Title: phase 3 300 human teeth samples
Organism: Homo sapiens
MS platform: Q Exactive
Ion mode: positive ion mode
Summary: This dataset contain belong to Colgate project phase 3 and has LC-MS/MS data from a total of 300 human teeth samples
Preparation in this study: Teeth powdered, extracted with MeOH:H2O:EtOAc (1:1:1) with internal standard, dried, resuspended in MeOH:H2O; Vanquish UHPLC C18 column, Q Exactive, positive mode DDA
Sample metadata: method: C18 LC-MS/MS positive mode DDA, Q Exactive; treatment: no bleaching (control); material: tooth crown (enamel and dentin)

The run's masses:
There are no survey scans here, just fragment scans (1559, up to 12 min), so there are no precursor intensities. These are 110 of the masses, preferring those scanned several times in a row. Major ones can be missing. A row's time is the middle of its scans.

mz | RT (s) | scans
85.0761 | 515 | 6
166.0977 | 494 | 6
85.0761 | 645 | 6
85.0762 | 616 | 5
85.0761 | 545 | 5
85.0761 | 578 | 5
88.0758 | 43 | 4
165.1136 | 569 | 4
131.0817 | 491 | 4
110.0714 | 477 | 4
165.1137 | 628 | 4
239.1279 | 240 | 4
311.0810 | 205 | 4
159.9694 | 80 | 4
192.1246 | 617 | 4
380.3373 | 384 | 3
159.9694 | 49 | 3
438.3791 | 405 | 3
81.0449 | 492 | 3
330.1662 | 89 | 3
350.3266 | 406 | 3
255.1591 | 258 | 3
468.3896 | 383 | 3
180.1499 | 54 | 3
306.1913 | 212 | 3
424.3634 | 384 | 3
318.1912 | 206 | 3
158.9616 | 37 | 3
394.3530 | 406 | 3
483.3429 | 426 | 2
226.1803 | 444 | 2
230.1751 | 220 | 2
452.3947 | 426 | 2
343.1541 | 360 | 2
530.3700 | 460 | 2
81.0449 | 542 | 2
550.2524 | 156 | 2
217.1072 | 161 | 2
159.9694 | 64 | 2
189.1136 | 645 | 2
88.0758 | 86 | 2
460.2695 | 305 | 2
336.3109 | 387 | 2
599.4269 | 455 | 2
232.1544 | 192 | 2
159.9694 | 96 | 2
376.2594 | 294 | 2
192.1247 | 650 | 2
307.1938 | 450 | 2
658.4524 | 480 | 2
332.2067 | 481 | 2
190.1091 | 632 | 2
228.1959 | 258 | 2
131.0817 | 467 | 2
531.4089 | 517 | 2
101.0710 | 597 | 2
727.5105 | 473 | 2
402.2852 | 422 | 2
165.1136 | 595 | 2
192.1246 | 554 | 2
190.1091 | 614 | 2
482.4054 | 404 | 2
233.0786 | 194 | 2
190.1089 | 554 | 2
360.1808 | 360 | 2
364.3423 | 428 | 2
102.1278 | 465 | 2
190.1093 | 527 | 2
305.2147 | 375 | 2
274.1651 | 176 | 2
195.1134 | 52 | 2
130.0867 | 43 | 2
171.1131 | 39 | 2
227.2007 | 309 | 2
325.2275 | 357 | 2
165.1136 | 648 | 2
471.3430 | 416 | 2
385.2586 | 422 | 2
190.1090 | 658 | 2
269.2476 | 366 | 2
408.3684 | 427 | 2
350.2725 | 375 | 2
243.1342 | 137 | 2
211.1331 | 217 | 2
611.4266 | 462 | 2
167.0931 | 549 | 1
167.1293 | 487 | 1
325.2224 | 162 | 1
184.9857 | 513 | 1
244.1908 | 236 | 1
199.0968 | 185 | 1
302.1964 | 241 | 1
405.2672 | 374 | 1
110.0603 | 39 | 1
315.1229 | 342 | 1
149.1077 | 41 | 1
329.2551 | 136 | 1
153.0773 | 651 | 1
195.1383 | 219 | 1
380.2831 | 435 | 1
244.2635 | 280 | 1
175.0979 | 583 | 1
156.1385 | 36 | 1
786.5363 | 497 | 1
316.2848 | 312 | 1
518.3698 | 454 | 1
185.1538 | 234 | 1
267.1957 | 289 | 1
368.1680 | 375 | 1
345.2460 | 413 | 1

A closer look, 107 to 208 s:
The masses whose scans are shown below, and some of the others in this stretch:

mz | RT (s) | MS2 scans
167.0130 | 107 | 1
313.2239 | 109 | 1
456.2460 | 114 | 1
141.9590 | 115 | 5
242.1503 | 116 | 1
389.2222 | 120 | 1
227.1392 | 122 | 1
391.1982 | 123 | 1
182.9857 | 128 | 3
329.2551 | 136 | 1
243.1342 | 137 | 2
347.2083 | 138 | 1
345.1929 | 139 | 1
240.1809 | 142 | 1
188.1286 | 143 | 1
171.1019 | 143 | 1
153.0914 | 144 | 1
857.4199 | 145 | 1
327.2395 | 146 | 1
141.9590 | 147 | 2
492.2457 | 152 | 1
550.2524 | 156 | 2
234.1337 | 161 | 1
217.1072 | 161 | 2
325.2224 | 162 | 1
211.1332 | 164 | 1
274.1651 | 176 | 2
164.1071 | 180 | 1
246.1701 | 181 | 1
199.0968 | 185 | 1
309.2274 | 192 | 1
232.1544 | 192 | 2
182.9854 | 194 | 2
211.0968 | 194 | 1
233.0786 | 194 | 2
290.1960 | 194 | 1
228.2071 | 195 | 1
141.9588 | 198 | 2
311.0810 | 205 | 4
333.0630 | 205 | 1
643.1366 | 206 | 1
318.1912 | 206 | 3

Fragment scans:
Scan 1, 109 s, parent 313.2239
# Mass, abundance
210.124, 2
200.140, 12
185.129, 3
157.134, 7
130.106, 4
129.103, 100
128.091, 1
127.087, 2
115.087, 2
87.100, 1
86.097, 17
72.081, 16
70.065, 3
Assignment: Tentative formulas, best first: C15H29N4O3+ 0.71. Top candidate: [M+H]+ of C15H28N4O3. Assuming C15H29N4O3+: fragments: 200.140 C9H18N3O2+, 157.134 C8H17N2O+, 129.103 C6H13N2O+, 86.097 C5H12N+, 72.081 C4H10N+. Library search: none.

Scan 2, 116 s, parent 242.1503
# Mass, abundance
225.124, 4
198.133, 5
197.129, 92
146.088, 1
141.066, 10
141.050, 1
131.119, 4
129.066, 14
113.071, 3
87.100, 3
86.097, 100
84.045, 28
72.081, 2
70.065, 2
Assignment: [M+H]+ of C11H19N3O3; a weak lead is CC(C)CC1NC(=O)C(CCC(N)=O)NC1=O or something close to it. Estimated probability 0.51. Likely class: Carboxylic acids and derivatives.
Fragment ions: 197.129 = C10H17N2O2+ (CH3NO lost) | 141.066 = C6H9N2O2+ (C5H11NO lost) | 131.119 = C6H15N2O+ (C5H5NO2 lost) | 129.066 = C5H9N2O2+ (C6H11NO lost) | 86.097 = C5H12N+ (C6H8N2O3 lost) | 84.045 = C4H6NO+ (C7H14N2O2 lost)

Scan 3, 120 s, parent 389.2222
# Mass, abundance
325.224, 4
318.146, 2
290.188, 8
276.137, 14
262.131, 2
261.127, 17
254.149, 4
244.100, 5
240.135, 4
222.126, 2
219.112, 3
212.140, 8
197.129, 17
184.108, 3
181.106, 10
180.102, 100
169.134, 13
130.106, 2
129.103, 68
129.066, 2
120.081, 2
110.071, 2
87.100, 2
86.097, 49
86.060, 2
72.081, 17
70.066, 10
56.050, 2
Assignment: Tentative formulas, best first: C25H29N2O2+ 0.72; C17H33N4O4S+ 0.12. Top candidate: [M+H]+ of C25H28N2O2. Assuming C25H29N2O2+: assigned ions: 261.127 C19H17O+, 197.129 C10H17N2O2+, 180.102 C10H14NO2+, 169.134 C9H17N2O+, 129.103 C6H13N2O+, 86.097 C5H12N+, 72.081 C4H10N+, 70.066 C4H8N+. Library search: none.

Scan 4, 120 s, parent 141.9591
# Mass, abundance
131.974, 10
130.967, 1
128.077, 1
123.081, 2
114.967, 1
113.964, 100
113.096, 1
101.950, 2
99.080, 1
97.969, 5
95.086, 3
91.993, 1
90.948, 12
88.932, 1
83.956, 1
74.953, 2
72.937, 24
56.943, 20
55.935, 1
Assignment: Reads as inorganic or metal-containing ion. Estimated probability 0.80.

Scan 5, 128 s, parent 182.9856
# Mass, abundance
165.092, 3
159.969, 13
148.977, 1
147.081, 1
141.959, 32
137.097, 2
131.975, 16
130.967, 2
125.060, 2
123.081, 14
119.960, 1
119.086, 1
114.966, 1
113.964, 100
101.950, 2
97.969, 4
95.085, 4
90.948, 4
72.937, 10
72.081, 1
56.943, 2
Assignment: Reads as inorganic or metal-containing ion. Estimated probability 0.80.

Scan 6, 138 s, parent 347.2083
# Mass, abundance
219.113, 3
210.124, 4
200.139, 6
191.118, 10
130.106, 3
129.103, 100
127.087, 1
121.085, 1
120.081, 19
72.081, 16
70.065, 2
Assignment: Tentative formulas, best first: C18H27N4O3+ 0.56. Top candidate: [M+H]+ of C18H26N4O3. Assuming C18H27N4O3+: fragment formulas: 210.124 C10H16N3O2+, 200.139 C9H18N3O2+, 191.118 C11H15N2O+, 129.103 C6H13N2O+, 120.081 C8H10N+, 72.081 C4H10N+. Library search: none.

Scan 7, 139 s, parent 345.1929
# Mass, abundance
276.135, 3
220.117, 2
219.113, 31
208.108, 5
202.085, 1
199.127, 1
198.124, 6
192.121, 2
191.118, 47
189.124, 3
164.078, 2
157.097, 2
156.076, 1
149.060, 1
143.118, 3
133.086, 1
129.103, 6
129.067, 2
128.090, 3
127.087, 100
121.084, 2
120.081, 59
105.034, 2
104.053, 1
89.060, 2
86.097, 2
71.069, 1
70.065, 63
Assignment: Best ion formula, uncertain: C18H25N4O3+. This ion alone may not settle the call. Estimated probability 0.71.
Fragment ions: 219.113 = C12H15N2O2+ (C6H10N2O lost) | 208.108 = C10H14N3O2+ (C8H11NO lost) | 198.124 = C9H16N3O2+ (C9H9NO lost) | 191.118 = C11H15N2O+ (C7H10N2O2 lost) | 129.103 = C6H13N2O+ | 127.087 = C6H11N2O+ | 120.081 = C8H10N+ | 70.065 = C4H8N+

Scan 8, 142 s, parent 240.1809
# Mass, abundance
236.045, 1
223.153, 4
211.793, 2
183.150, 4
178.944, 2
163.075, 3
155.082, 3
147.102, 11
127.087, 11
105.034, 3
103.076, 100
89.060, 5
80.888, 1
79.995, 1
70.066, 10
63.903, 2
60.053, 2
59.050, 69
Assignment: [M+NH4]+ of C10H22O5, probably Tetraglyme, COCCOCCOCCOCCOC. Estimated probability 0.83. Likely class: Organooxygen compounds.
Fragment ions: 147.102 = C7H15O3+ (*CCOCCOCCOC) | 103.076 = C5H11O2+ (*CCOCCOC) | 89.060 = C4H9O2+ (*COCCOC) | 59.050 = C3H7O+
Chance of each structure for C10H22O5 [M+NH4]+: Tetraglyme, COCCOCCOCCOCCOC, p=0.83 | something else, p=0.17

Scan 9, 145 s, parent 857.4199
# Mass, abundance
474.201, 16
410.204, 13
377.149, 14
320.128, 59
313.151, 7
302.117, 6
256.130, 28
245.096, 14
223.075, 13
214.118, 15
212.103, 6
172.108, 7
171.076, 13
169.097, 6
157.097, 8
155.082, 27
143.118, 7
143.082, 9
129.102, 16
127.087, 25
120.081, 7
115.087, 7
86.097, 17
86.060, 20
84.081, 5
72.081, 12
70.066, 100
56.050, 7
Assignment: Small ions: 172.108 C7H14N3O2+, 171.076 C7H11N2O3+, 169.097 C8H13N2O2+, 157.097 C7H13N2O2+, 155.082 C7H11N2O2+, 143.118 C7H15N2O+, 143.082 C6H11N2O2+, 129.102 C6H13N2O+, 127.087 C6H11N2O+, 120.081 C8H10N+, 115.087 C5H11N2O+, 86.097 C5H12N+, 86.060 C4H8NO+, 84.081 C5H10N+, 72.081 C4H10N+, 70.066 C4H8N+. Possible markers: 86.097 (leucine or isoleucine immonium), 70.066 (proline immonium). No confident formula. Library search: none.

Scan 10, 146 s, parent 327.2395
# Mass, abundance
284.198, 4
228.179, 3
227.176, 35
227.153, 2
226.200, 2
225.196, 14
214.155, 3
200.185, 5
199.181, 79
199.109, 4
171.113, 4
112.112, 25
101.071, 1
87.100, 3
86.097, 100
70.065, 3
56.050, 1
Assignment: Best ion formula, uncertain: C16H31N4O3+. Estimated probability 0.76.
Fragment ions: 284.198 = C14H26N3O3+ (C2H5N lost) | 227.176 = C12H23N2O2+ (C4H8N2O lost) | 225.196 = C13H25N2O+ (C3H6N2O2 lost) | 199.181 = C11H23N2O+ (C5H8N2O2 lost) | 171.113 = C8H15N2O2+ (C8H16N2O lost) | 112.112 = C7H14N+ | 86.097 = C5H12N+

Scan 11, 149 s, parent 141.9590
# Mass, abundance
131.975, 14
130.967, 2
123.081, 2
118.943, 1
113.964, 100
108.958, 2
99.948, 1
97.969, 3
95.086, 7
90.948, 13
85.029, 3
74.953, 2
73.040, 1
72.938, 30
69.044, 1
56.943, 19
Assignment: Reads as inorganic or metal-containing ion. Estimated probability 0.80.

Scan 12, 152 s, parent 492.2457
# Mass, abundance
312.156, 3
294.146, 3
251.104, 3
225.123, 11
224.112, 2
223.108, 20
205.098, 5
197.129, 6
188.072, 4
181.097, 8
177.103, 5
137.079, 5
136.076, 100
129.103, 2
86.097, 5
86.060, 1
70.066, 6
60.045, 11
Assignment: Likely formula C23H33N5O7 ([M+H]+, ion C23H34N5O7+). Estimated probability 0.87. Likely class: Polypeptides.
Fragment ions: 225.123 = C11H17N2O3+ | 223.108 = C11H15N2O3+ | 205.098 = C11H13N2O2+ | 197.129 = C10H17N2O2+ | 181.097 = C9H13N2O2+ | 177.103 = C10H13N2O+ | 136.076 = C8H10NO+ | 86.097 = C5H12N+ | 70.066 = C4H8N+ | 60.045 = C2H6NO+
Chance of each structure for C23H33N5O7 [M+H]+: CC(C)CC(NC(=O)C1CCC(=O)N1)C(=O)NC(CO)C(=O)NC(Cc1ccc(O)cc1)C(N)=O (in silico), p=0.14 | something else, p=0.86

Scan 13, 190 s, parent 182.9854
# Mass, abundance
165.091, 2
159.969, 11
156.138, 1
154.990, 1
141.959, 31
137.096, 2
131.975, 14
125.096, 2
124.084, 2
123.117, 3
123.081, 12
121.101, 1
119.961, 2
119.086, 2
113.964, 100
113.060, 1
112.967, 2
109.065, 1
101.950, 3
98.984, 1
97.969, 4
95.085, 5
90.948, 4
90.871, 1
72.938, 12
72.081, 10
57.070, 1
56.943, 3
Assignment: Reads as inorganic or metal-containing ion. Estimated probability 0.80.

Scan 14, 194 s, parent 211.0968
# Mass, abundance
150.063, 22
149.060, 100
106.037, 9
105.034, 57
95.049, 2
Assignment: [M+H]+ of C11H14O4, probably 2-(2-Hydroxyethoxy)ethyl benzoate, O=C(OCCOCCO)c1ccccc1. Estimated probability 0.76. Likely class: Benzene and substituted derivatives.
Fragment ions: 149.060 = C9H9O2+ (*CCOC(=O)c1ccccc1) | 105.034 = C7H5O+ benzoyl
Chance of each structure for C11H14O4 [M+H]+: 2-(2-Hydroxyethoxy)ethyl benzoate, O=C(OCCOCCO)c1ccccc1, p=0.76 | something else, p=0.24

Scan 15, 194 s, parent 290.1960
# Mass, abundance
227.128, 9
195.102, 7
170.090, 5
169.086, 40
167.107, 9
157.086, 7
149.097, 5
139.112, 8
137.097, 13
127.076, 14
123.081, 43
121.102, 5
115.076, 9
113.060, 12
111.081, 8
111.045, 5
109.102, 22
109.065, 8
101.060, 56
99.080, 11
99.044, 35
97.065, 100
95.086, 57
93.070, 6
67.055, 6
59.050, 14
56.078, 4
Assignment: Likely formula C14H24O5 ([M+NH4]+, ion C14H28NO5+). Estimated probability 0.88.
Fragment ions: 227.128 = C12H19O4+ | 195.102 = C11H15O3+ | 157.086 = C8H13O3+ (C6H15NO2 lost) | 149.097 = C10H13O+ | 139.112 = C9H15O+ (C5H13NO4 lost) | 137.097 = C9H13O+ | 127.076 = C7H11O2+ (C7H17NO3 lost) | 123.081 = C8H11O+ | 121.102 = C9H13+ | 115.076 = C6H11O2+ (C8H17NO3 lost) | 113.060 = C6H9O2+ (C8H19NO3 lost) | 111.081 = C7H11O+ (C7H17NO4 lost) | 111.045 = C6H7O2+ | 109.102 = C8H13+ (C6H15NO5 lost) | 109.065 = C7H9O+ | 101.060 = C5H9O2+ (C9H19NO3 lost) | 99.080 = C6H11O+ (C8H17NO4 lost) | 99.044 = C5H7O2+ (C9H21NO3 lost) | 97.065 = C6H9O+ (C8H19NO4 lost) | 95.086 = C7H11+ (C7H17NO5 lost) | 93.070 = C7H9+ | 67.055 = C5H7+ | 59.050 = C3H7O+

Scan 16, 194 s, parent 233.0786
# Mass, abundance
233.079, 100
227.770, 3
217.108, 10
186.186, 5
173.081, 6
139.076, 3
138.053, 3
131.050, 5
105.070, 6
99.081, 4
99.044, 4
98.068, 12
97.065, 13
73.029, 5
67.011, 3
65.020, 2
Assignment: Elutes with scan 14, and the two masses fit one molecule, C11H14O4, as [M+H]+ there and [M+Na]+ here. [M+Na]+ of C11H14O4; best candidate, uncertain: 2-(2-Hydroxyethoxy)ethyl benzoate, O=C(OCCOCCO)c1ccccc1. Estimated probability 0.51. Likely class: Benzene and substituted derivatives. This ion alone may not settle the call.
Fragment ions: 233.079 = C11H14NaO4+ (precursor) | 173.081 = C8H13O4+ (C3HNa lost) | 139.076 = C8H11O2+ (C3H3NaO2 lost) | 131.050 = C9H7O+ | 105.070 = C8H9+ (C3H5NaO4 lost) | 99.081 = C6H11O+ (C5H3NaO3 lost) | 99.044 = C5H7O2+ (C6H7NaO2 lost) | 97.065 = C6H9O+ (C5H5NaO3 lost) | 73.029 = C3H5O2+ (C8H9NaO2 lost)

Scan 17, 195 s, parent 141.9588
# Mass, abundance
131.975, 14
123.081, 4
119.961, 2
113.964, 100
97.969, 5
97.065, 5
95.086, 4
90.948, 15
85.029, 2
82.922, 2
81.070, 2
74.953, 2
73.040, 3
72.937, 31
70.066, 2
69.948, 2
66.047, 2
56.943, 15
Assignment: Reads as iron adduct ion (FeC3H4NO2+). Estimated probability 0.97.

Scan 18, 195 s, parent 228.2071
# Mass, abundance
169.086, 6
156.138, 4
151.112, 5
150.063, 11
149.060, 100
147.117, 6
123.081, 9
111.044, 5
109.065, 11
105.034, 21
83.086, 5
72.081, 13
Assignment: Best ion formula, uncertain: C12H26N3O+. A better scan would help confirm this. Much of the strong signal is not assigned to this ion.

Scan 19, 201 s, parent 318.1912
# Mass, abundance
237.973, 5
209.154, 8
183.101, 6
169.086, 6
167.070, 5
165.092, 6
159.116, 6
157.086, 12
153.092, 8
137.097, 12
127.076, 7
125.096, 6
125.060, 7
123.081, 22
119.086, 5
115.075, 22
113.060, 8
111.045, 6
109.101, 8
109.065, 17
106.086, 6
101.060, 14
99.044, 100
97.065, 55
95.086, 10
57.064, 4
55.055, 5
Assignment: Likely formula C15H24O6 ([M+NH4]+, ion C15H28NO6+). Estimated probability 0.87.
Fragment ions: 209.154 = C13H21O2+ (C2H7NO4 lost) | 183.101 = C10H15O3+ (C5H13NO3 lost) | 169.086 = C9H13O3+ (C6H15NO3 lost) | 167.070 = C9H11O3+ | 165.092 = C10H13O2+ | 159.116 = C12H15+ | 157.086 = C8H13O3+ (C7H15NO3 lost) | 153.092 = C9H13O2+ (C6H15NO4 lost) | 137.097 = C9H13O+ (C6H15NO5 lost) | 127.076 = C7H11O2+ (C8H17NO4 lost) | 125.096 = C8H13O+ (C7H15NO5 lost) | 125.060 = C7H9O2+ (C8H19NO4 lost) | 123.081 = C8H11O+ (C7H17NO5 lost) | 119.086 = C9H11+ | 115.075 = C6H11O2+ | 113.060 = C6H9O2+ | 111.045 = C6H7O2+ | 109.101 = C8H13+ | 109.065 = C7H9O+ | 101.060 = C5H9O2+ | 99.044 = C5H7O2+ | 97.065 = C6H9O+ | 95.086 = C7H11+ | 55.055 = C4H7+
Chance of each structure for C15H24O6 [M+NH4]+: CC=COC1C(C2COC(C)(C)O2)OC2OC(C)(C)OC21, p=0.11 | something else, p=0.89

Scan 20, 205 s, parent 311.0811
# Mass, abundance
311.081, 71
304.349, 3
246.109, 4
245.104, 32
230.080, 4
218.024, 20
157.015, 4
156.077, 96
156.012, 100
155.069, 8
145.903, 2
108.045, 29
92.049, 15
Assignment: C12H14N4O4S, seen as [M+H]+. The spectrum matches Sulfadimethoxine, COc1cc(NS(=O)(=O)c2ccc(N)cc2)nc(OC)n1 (MSI level 2). No standard was run, so an isomer is possible. Compound class: Benzenoids / Benzene and substituted derivatives.
Fragment ions: 311.081 = C12H15N4O4S+ (precursor) | 245.104 = C12H13N4O2+ (H2O2S lost) | 218.024 = C6H8N3O4S+ (*S(=O)(=O)Nc1cc(OC)nc(OC)n1) | 156.077 = C6H10N3O2+ (*Nc1cc(OC)nc(OC)n1) | 156.012 = C6H6NO2S+ (*S(=O)(=O)c1ccc(N)cc1) | 108.045 = C6H6NO+ | 92.049 = C6H6N+ (*c1ccc(N)cc1)

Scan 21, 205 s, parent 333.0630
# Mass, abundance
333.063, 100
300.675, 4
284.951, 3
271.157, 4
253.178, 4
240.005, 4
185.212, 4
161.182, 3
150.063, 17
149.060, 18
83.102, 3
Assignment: Appears at about the same time as scan 20, and together they fit one molecule, C12H14N4O4S, as [M+H]+ there and [M+Na]+ here. [M+Na]+ of C12H14N4O4S, probably Sulfadimethoxine, COc1cc(NS(=O)(=O)c2ccc(N)cc2)nc(OC)n1. Estimated probability 0.74. Likely class: Benzene and substituted derivatives. This ion alone may not settle the call.
Fragment ions: 333.063 = C12H14N4NaO4S+ (precursor) | 240.005 = C6H7N3NaO4S+ (C6H7N lost) | 149.060 = C9H9O2+ (C3H5N4NaO2S lost)

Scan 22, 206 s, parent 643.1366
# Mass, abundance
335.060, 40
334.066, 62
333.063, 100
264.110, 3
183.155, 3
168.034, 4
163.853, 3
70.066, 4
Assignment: Appears at about the same time as scan 20, and the two masses fit one molecule, C12H14N4O4S, as [M+H]+ there and [2M+Na]+ here. So this ion is probably C24H28N8NaO8S2+.
Fragment ions: 70.066 = C4H8N+

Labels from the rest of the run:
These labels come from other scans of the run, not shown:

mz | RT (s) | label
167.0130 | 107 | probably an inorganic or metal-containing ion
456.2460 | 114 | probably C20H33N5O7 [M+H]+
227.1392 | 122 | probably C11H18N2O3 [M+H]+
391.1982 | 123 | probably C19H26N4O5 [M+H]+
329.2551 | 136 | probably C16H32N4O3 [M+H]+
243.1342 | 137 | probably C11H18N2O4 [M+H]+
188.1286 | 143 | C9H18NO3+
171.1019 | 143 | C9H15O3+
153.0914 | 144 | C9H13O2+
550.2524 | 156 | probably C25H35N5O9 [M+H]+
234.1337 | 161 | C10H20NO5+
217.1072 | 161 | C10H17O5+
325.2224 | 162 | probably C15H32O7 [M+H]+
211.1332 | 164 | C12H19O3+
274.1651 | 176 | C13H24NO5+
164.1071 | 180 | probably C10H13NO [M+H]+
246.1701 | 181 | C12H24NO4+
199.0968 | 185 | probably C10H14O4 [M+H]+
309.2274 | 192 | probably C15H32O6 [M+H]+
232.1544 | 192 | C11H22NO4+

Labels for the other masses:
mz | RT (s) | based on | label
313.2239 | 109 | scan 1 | unknown
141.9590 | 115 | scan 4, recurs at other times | probably an inorganic or metal-containing ion (perhaps background, or a peak's tail)
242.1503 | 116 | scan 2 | tentatively CC(C)CC1NC(=O)C(CCC(N)=O)NC1=O or an isomer, C11H19N3O3 [M+H]+
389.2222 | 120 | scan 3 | unknown
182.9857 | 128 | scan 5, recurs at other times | probably an inorganic or metal-containing ion (perhaps background, or a peak's tail)
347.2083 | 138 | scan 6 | unknown
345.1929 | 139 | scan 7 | tentatively C18H25N4O3+
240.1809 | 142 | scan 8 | likely Tetraglyme, C10H22O5 [M+NH4]+, usually a lab contaminant
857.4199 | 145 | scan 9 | unknown
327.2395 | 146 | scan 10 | tentatively C16H31N4O3+
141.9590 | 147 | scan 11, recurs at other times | probably an inorganic or metal-containing ion (perhaps background, or a peak's tail)
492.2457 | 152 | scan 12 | probably C23H33N5O7 [M+H]+
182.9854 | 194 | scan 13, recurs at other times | probably an inorganic or metal-containing ion (perhaps background, or a peak's tail)
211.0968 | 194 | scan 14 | likely 2-(2-Hydroxyethoxy)ethyl benzoate, C11H14O4 [M+H]+, usually a lab contaminant
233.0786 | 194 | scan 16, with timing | probably [M+Na]+ of the molecule that gives 211.0968 (likely 2-(2-Hydroxyethoxy)ethyl benzoate), usually a lab contaminant
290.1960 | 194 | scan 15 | probably C14H24O5 [M+NH4]+
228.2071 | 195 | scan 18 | tentatively C12H26N3O+ (the spectrum may be mixed)
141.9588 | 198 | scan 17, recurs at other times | probably an iron adduct ion (perhaps background, or a peak's tail)
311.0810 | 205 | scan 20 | putatively Sulfadimethoxine, C12H14N4O4S [M+H]+, often an added standard
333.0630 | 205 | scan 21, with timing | probably [M+Na]+ of the molecule that gives 311.0810 (putatively Sulfadimethoxine), often an added standard
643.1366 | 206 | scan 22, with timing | probably [2M+Na]+ of the molecule that gives 311.0810 (putatively Sulfadimethoxine), often an added standard
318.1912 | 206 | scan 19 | probably C15H24O6 [M+NH4]+

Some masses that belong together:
- At 194 s, 2 masses probably come from one molecule, likely 2-(2-Hydroxyethoxy)ethyl benzoate (C11H14O4), usually a lab contaminant: 211.0968 [M+H]+ and 233.0786 [M+Na]+.
- At 205 s, 3 masses probably come from one molecule, putatively Sulfadimethoxine (C12H14N4O4S), often an added standard: 311.0810 [M+H]+, 333.0630 [M+Na]+ and 643.1366 [2M+Na]+.